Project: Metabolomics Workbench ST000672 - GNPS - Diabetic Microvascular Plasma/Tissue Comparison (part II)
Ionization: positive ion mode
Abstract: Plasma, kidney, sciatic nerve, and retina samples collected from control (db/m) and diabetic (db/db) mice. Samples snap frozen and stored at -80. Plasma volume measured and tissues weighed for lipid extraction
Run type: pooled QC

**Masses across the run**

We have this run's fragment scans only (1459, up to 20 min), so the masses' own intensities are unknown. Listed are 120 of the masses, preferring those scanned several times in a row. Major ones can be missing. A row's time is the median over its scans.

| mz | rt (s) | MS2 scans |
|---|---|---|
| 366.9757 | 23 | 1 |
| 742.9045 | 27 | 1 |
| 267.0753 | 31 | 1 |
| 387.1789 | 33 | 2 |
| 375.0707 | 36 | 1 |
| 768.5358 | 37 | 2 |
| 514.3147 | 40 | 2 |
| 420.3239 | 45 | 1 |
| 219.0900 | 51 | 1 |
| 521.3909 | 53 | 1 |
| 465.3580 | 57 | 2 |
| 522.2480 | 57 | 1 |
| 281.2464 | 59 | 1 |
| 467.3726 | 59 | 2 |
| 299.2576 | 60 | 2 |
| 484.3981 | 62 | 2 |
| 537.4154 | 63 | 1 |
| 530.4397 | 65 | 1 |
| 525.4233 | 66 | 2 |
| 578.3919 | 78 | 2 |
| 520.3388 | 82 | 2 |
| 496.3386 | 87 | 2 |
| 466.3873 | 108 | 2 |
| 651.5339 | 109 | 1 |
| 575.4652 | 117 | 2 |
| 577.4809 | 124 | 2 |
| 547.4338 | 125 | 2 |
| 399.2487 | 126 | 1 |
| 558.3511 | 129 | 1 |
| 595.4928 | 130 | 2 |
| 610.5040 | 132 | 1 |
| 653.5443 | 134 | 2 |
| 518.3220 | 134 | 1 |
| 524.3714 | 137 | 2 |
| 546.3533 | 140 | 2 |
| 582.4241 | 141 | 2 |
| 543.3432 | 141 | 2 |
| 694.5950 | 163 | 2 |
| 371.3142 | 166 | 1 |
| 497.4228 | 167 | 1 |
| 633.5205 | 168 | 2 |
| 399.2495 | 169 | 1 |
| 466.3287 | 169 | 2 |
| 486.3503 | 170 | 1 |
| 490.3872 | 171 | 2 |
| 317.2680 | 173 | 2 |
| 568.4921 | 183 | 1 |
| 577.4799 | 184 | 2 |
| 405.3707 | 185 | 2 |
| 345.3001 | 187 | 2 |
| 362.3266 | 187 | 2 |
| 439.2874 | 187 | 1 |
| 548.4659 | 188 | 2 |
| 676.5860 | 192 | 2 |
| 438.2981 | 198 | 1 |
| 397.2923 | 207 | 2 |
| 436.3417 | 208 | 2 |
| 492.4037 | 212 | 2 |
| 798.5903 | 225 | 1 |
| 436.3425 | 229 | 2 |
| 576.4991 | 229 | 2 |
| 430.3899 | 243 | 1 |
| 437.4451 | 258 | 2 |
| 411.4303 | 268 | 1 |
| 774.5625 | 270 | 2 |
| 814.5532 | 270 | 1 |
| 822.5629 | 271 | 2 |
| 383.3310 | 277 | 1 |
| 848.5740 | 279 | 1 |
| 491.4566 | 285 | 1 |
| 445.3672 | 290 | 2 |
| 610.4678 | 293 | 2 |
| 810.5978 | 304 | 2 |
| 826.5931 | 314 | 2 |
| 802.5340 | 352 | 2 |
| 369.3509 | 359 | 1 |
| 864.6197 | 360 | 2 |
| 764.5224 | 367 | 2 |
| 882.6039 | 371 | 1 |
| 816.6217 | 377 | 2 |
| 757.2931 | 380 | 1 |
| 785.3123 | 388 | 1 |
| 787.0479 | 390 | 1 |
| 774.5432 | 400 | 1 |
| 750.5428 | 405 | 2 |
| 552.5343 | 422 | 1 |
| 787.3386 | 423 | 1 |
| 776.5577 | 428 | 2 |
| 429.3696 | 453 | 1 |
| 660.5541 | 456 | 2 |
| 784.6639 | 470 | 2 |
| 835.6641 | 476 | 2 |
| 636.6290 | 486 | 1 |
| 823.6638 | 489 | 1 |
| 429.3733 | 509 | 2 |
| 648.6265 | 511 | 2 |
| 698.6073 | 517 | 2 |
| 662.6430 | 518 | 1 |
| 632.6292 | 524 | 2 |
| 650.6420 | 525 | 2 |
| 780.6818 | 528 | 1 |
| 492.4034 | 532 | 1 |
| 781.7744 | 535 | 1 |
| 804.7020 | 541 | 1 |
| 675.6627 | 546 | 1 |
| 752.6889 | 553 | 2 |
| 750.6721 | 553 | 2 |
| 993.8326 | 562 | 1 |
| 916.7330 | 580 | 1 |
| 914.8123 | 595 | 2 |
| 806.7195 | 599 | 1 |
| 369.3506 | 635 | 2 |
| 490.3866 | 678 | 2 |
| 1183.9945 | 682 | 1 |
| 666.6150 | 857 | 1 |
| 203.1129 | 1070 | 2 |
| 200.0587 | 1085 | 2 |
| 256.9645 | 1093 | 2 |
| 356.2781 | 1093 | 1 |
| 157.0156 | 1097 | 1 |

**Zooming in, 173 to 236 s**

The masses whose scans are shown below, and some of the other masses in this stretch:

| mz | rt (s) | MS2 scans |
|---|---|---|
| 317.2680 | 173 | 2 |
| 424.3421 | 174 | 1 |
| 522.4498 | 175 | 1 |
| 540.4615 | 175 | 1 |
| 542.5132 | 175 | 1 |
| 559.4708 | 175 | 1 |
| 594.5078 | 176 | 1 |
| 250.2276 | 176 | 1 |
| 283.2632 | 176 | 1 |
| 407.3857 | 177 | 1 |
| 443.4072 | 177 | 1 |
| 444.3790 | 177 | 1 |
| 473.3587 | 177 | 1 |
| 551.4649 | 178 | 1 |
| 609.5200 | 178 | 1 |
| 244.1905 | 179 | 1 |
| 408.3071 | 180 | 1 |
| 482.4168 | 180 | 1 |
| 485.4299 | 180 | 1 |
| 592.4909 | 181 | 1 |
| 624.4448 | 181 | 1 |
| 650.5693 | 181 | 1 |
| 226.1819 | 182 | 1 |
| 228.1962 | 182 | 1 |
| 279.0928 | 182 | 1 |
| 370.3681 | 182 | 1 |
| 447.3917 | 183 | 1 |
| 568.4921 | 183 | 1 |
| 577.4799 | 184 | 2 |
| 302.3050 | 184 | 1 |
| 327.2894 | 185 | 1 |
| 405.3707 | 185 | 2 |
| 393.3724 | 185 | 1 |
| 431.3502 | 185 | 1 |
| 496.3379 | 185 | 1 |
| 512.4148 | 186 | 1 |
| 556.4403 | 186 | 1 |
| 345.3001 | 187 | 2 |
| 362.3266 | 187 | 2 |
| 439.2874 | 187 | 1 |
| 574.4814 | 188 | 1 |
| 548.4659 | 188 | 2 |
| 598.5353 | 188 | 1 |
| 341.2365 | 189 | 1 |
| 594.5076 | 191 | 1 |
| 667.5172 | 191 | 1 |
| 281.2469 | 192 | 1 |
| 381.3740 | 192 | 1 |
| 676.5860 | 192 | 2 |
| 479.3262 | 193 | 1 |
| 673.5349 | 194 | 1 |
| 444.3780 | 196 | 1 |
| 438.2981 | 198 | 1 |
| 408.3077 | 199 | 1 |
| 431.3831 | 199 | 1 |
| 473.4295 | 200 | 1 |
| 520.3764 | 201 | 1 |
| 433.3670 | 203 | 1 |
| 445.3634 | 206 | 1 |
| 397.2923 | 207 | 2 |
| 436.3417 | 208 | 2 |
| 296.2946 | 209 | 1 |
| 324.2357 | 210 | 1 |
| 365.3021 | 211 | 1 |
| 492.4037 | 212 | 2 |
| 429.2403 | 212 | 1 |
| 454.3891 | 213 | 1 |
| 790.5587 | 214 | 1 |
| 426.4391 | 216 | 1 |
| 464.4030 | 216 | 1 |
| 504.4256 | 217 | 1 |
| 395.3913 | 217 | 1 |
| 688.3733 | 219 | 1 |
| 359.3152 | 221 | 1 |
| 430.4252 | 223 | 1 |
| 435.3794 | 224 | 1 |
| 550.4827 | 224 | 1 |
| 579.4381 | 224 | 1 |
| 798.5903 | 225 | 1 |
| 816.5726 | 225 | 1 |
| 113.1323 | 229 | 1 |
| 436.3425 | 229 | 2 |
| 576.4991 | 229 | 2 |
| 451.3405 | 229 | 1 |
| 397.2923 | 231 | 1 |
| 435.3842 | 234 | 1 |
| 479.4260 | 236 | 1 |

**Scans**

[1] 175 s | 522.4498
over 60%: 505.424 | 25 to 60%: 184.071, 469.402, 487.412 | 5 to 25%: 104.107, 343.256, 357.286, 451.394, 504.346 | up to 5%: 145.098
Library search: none. Formula: undetermined. Mass differences fit NH3 to 505.424. By mass alone: 104.107 C5H14NO+.

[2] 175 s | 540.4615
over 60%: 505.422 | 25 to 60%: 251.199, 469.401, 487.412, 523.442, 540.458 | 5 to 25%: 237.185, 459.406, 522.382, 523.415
Best ion formula, uncertain: C32H62NO5+. This spectrum alone may not be enough to confirm it.

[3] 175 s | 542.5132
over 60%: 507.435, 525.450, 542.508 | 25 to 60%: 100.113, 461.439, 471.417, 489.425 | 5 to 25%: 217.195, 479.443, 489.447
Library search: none. Formula: undetermined. By mass alone: 100.113 C6H14N+.

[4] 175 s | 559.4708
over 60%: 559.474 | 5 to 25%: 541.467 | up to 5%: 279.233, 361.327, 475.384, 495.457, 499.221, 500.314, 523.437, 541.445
Best ion formula, uncertain: C36H63O4+.

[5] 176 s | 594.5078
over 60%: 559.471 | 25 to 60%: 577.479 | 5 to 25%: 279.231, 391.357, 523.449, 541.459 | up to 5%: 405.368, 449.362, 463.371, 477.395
Likely formula C36H64O5 ([M+NH4]+, ion C36H68NO5+).
Peak formulas, by exact mass:
279.231 C18H31O2+
391.357 C26H47O2+
523.449 C36H59O2+
559.471 C36H63O4+ (H2O + NH3 lost)

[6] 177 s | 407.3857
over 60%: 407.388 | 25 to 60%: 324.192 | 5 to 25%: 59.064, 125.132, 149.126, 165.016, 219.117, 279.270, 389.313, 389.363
Best ion formula, uncertain: C27H51O2+. Possibly formed in the source.

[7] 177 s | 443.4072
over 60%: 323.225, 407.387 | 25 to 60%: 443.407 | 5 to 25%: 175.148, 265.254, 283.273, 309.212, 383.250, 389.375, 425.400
Best ion formula, uncertain: C27H55O4+.

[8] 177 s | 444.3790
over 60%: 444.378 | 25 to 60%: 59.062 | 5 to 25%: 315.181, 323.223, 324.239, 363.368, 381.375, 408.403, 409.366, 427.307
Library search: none. Formula: undetermined. Mass differences fit HCl to 408.403.

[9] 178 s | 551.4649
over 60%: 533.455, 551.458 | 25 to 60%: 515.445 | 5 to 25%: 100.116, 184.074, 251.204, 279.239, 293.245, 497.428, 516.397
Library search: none. Candidate ion formulas, none certain: C34H63O5+, score 0.93. Top candidate: [M+H]+ of C34H62O5. Assuming C34H63O5+: fragments: 533.455 C34H61O4+, 515.445 C34H59O3+. Mass differences fit H2O to 533.455, 2 H2O to 515.445.

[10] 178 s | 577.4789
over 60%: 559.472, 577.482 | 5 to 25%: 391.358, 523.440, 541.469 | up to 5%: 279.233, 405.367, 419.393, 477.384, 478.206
Best ion formula, uncertain: C36H65O5+.
Peak formulas, by exact mass:
279.233 C18H31O2+
391.358 C26H47O2+
523.440 C32H59O5+ (C4H6 lost)
559.472 C36H63O4+ (H2O lost)
577.482 precursor

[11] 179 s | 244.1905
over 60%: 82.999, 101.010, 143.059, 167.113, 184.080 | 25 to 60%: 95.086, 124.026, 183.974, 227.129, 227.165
Best ion formula, uncertain: C13H26NO3+.

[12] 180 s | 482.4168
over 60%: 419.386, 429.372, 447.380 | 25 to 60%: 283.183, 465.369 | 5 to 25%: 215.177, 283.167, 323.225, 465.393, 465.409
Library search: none. Formula: undetermined. Mass differences fit NH3 to 465.393.

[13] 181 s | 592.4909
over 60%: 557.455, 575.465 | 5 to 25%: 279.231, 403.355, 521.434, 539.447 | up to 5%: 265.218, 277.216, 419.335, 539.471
Likely formula C36H62O5 ([M+NH4]+, ion C36H66NO5+).
Peak formulas, by exact mass:
279.231 C18H31O2+
403.355 C27H47O2+
521.434 C36H57O2+
539.447 C36H59O3+ (2 H2O + NH3 lost)
557.455 C36H61O4+ (H2O + NH3 lost)
575.465 C36H63O5+ (NH3 lost)

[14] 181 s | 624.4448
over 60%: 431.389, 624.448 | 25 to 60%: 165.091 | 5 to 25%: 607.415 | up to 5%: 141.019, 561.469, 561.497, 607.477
Likely formula C35H58O8 ([M+NH4]+, ion C35H62NO8+). Class: Prenol lipids.
Peak formulas, by exact mass:
165.091 C10H13O2+
431.389 C29H51O2+
624.448 precursor
Chance of each structure for C35H58O8 [M+NH4]+:
Cc1c(C)c2c(c(C)c1OC1OC(C(=O)O)C(O)C(O)C1O)CCC(C)(CCCC(C)CCCC(C)CCCC(C)C)O2 (in silico): 0.23
something else: 0.77

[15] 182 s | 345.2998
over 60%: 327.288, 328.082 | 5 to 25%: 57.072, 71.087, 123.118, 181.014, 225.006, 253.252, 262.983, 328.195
Ion formula C20H41O4+; adduct and structure open. This scan alone may not settle the call.

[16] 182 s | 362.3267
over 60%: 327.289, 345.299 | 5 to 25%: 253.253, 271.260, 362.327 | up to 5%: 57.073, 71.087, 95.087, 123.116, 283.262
Likely the lipid MG 17:0 (C20H40O4, [M+NH4]+).
Peak formulas, by exact mass:
253.253 C17H33O+
327.289 C20H39O3+ (H2O + NH3 lost)
345.299 C20H41O4+ (NH3 lost)
362.327 precursor

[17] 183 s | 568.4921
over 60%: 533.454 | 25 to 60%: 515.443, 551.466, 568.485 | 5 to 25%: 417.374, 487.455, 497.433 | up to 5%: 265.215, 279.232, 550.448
Best ion formula, uncertain: C34H66NO5+.
Peak formulas, by exact mass:
265.215 C17H29O2+
279.232 C18H31O2+
497.433 C34H57O2+
533.454 C34H61O4+ (H2O + NH3 lost)
551.466 C34H63O5+ (NH3 lost)

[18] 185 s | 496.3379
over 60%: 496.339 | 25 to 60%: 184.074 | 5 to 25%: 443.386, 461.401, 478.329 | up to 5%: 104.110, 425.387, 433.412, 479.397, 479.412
Ion formula C24H51NO7P+; adduct and structure open. Class: Glycerophospholipids. This scan alone may not settle the call.
Peak formulas, by exact mass:
184.074 C5H15NO4P+
478.329 C24H49NO6P+ (H2O lost)
496.339 precursor

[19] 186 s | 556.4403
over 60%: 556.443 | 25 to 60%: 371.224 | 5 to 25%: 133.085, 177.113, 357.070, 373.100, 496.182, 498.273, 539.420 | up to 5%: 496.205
Likely formula C28H58O9 ([M+NH4]+, ion C28H62NO9+).

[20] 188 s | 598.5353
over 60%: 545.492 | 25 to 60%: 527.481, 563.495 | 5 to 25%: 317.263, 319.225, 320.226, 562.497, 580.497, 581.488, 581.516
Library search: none. Candidate ion formulas, none certain: C36H72NO5+, score 0.26.

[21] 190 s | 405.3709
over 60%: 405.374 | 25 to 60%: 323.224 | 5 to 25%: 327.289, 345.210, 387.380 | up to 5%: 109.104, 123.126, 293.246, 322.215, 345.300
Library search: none. Formula: undetermined.

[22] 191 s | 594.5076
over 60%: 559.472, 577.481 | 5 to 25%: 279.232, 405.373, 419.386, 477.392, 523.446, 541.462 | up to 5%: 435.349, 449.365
Likely formula C36H64O5 ([M+NH4]+, ion C36H68NO5+).
Peak formulas, by exact mass:
279.232 C18H31O2+
405.373 C27H49O2+
541.462 C36H61O3+ (2 H2O + NH3 lost)
559.472 C36H63O4+ (H2O + NH3 lost)
577.481 C36H65O5+ (NH3 lost)

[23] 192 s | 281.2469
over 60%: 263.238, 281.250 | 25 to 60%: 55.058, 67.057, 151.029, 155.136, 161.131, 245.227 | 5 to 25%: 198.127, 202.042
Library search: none. Formula: undetermined. Mass differences fit H2O to 263.238, 2 H2O to 245.227.

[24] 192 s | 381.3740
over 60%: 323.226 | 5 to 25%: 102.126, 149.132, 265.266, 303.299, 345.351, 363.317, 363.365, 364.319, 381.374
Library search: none. Formula: undetermined. Mass differences fit H2O to 363.365.

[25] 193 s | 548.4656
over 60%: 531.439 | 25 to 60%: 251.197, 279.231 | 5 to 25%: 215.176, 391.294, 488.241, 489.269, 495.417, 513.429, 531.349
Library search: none. Formula: undetermined. Mass differences fit H2O + NH3 to 513.429.

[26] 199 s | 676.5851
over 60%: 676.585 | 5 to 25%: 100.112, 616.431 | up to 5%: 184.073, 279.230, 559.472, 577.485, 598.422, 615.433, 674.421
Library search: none. Formula: undetermined. By mass alone: 100.112 C6H14N+.

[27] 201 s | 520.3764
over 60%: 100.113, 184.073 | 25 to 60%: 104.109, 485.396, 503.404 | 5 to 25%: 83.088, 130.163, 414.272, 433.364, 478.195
Best ion formula, uncertain: C27H55NO6P+. Class: Glycerophospholipids.
Peak formulas, by exact mass:
100.113 C6H14N+
184.073 C5H15NO4P+

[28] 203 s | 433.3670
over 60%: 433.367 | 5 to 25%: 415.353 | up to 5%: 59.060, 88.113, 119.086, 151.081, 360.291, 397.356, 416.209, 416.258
Best ion formula, uncertain: C28H49O3+.

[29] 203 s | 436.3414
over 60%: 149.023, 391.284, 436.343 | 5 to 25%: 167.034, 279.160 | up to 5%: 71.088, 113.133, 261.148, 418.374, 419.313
Likely formula C26H42O4 ([M+NH4]+, ion C26H46NO4+). Class: Benzene and substituted derivatives.
Peak formulas, by exact mass:
113.133 C8H17+
149.023 C8H5O3+
167.034 C8H7O4+
279.160 C16H23O4+
391.284 C24H39O4+ (C2H7N lost)
436.343 precursor

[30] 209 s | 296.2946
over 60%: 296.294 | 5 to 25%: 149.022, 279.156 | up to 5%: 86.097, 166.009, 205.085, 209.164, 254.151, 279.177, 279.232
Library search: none. Formula: undetermined. By mass alone: 86.097 C5H12N+.

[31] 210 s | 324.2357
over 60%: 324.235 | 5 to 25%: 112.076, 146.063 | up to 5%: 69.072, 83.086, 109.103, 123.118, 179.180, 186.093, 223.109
Best ion formula, uncertain: C19H34NOS+.
Peak formulas, by exact mass:
83.086 C6H11+
112.076 C6H10NO+
123.118 C9H15+
146.063 C6H12NOS+
179.180 C13H23+
324.235 precursor

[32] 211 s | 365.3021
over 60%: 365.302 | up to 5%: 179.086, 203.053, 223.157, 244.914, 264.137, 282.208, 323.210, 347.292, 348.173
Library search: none. Formula: undetermined. Mass differences fit H2O to 347.292.

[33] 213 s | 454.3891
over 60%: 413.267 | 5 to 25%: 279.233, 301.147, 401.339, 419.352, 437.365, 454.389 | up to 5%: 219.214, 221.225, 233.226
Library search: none. Formula: undetermined. Mass differences fit NH3 to 437.365, H2O + NH3 to 419.352.

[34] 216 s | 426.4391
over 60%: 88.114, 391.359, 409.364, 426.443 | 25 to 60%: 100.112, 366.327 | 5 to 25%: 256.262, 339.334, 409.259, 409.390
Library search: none. Formula: undetermined. By mass alone: 100.112 C6H14N+.

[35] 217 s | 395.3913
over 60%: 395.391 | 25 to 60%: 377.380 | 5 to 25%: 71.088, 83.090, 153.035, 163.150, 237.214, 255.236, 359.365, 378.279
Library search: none. Formula: undetermined.

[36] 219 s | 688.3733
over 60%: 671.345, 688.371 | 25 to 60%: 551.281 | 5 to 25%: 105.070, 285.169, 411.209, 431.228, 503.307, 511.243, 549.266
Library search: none. Formula: undetermined. By mass alone: 105.070 C8H9+.

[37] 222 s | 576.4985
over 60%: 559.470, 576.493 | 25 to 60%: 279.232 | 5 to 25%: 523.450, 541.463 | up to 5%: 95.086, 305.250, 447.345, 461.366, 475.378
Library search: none. Candidate ion formulas, none certain: C36H66NO4+, score 0.89. Top candidate: [M+NH4]+ of C36H62O4. Assuming C36H66NO4+: fragment formulas: 559.470 C36H63O4+, 541.463 C36H61O3+, 523.450 C36H59O2+, 279.232 C18H31O2+. Mass differences fit H2O + NH3 to 541.463.

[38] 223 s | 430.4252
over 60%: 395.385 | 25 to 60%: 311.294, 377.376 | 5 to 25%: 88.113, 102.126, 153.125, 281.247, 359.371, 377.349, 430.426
Best ion formula, uncertain: C26H56NO3+. This scan alone may not settle the call.

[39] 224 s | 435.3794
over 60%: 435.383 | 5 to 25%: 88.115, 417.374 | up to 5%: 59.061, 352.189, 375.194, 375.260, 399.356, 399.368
Best ion formula, uncertain: C26H52NaO3+. Another ion of the same compound would help confirm this.

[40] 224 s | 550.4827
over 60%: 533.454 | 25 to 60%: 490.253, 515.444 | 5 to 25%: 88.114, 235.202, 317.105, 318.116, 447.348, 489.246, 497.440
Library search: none. Candidate ion formulas, none certain: C34H64NO4+, score 0.72. Assuming C34H64NO4+: assigned product ions: 533.454 C34H61O4+, 515.444 C34H59O3+.

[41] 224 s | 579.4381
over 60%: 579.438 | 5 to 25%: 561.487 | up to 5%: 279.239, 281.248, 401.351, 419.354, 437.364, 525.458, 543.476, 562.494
Best ion formula, uncertain: C36H60NaO4+. Another ion of the same compound would help confirm this.

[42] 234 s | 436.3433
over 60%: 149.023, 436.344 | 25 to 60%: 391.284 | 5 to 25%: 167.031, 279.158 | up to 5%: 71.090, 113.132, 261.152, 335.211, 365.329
Likely formula C26H42O4 ([M+NH4]+, ion C26H46NO4+). Class: Benzene and substituted derivatives.
Peak formulas, by exact mass:
149.023 C8H5O3+
279.158 C16H23O4+
391.284 C24H39O4+ (C2H7N lost)
436.344 precursor

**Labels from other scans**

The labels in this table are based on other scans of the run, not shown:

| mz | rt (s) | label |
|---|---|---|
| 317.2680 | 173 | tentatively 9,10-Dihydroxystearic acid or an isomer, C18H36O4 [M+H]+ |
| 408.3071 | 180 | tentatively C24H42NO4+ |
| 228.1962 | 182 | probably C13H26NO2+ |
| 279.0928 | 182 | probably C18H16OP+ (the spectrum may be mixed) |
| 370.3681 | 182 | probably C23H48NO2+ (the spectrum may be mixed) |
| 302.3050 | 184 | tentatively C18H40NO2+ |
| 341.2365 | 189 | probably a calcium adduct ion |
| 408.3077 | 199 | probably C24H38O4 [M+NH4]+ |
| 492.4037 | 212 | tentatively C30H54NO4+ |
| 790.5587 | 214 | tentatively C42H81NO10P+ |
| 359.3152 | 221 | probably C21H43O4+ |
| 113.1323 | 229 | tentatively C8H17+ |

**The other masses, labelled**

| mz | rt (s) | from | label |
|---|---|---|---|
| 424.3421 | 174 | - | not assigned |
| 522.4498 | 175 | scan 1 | not assigned |
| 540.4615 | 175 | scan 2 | tentatively C32H62NO5+ |
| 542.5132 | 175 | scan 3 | not assigned |
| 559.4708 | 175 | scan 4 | tentatively C36H63O4+ |
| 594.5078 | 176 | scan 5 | probably C36H64O5 [M+NH4]+ |
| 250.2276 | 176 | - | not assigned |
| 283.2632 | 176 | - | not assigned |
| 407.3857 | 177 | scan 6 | tentatively C27H51O2+ |
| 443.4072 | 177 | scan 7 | tentatively C27H55O4+ |
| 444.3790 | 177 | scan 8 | not assigned |
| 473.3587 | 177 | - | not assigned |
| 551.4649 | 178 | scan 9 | not assigned |
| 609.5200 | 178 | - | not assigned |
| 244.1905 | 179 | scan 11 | tentatively C13H26NO3+ |
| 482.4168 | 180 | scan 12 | not assigned |
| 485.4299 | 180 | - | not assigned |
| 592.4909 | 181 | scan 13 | probably C36H62O5 [M+NH4]+ |
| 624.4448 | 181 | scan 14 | probably C35H58O8 [M+NH4]+ |
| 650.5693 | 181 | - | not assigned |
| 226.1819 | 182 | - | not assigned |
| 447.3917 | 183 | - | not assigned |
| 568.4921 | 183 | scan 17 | tentatively C34H66NO5+ |
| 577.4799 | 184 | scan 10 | tentatively C36H65O5+ |
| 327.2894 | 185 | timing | probably [M+H-H2O]+ of the molecule that gives 362.3266 (likely MG 17:0) |
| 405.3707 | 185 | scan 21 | not assigned |
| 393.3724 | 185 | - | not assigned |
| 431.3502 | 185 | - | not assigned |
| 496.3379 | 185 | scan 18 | probably C24H51NO7P+ |
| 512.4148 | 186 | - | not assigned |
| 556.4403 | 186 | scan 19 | probably C28H58O9 [M+NH4]+ |
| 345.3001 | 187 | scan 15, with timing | probably [M+H]+ of the molecule that gives 362.3266 (likely MG 17:0) |
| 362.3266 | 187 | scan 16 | likely MG 17:0, C20H40O4 [M+NH4]+ |
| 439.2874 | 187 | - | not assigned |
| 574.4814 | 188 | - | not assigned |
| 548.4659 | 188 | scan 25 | not assigned |
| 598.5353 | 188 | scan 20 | not assigned |
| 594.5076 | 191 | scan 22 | probably C36H64O5 [M+NH4]+ |
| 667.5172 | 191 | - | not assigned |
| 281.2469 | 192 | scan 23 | not assigned |
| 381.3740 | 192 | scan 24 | not assigned |
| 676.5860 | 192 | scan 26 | not assigned |
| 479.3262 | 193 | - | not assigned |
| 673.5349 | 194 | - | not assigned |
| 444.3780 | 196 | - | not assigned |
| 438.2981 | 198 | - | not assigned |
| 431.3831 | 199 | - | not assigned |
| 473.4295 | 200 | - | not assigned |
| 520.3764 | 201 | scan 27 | tentatively C27H55NO6P+ |
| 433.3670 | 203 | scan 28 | tentatively C28H49O3+ |
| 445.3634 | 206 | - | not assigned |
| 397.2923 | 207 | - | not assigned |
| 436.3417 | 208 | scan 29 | probably C26H42O4 [M+NH4]+ |
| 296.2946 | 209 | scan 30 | not assigned |
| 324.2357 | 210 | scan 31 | tentatively C19H34NOS+ |
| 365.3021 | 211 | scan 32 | not assigned |
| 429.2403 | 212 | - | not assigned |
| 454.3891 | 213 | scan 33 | not assigned |
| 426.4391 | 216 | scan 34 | not assigned |
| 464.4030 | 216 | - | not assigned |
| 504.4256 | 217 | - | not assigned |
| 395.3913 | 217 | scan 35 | not assigned |
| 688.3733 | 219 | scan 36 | not assigned |
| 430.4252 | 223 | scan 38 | tentatively C26H56NO3+ |
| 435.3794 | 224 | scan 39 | tentatively C26H52NaO3+ |
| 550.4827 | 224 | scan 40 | not assigned |
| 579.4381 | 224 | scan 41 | tentatively C36H60NaO4+ |
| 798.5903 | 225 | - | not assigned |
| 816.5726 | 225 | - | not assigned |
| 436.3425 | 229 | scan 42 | probably C26H42O4 [M+NH4]+ |
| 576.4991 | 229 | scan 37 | not assigned |
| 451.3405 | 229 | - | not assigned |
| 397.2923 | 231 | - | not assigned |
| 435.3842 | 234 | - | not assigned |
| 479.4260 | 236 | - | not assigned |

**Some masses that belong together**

- At 187 s, 3 masses probably come from one molecule, likely MG 17:0 (C20H40O4): 362.3266 [M+NH4]+, 345.3001 [M+H]+ and 327.2894 [M+H-H2O]+.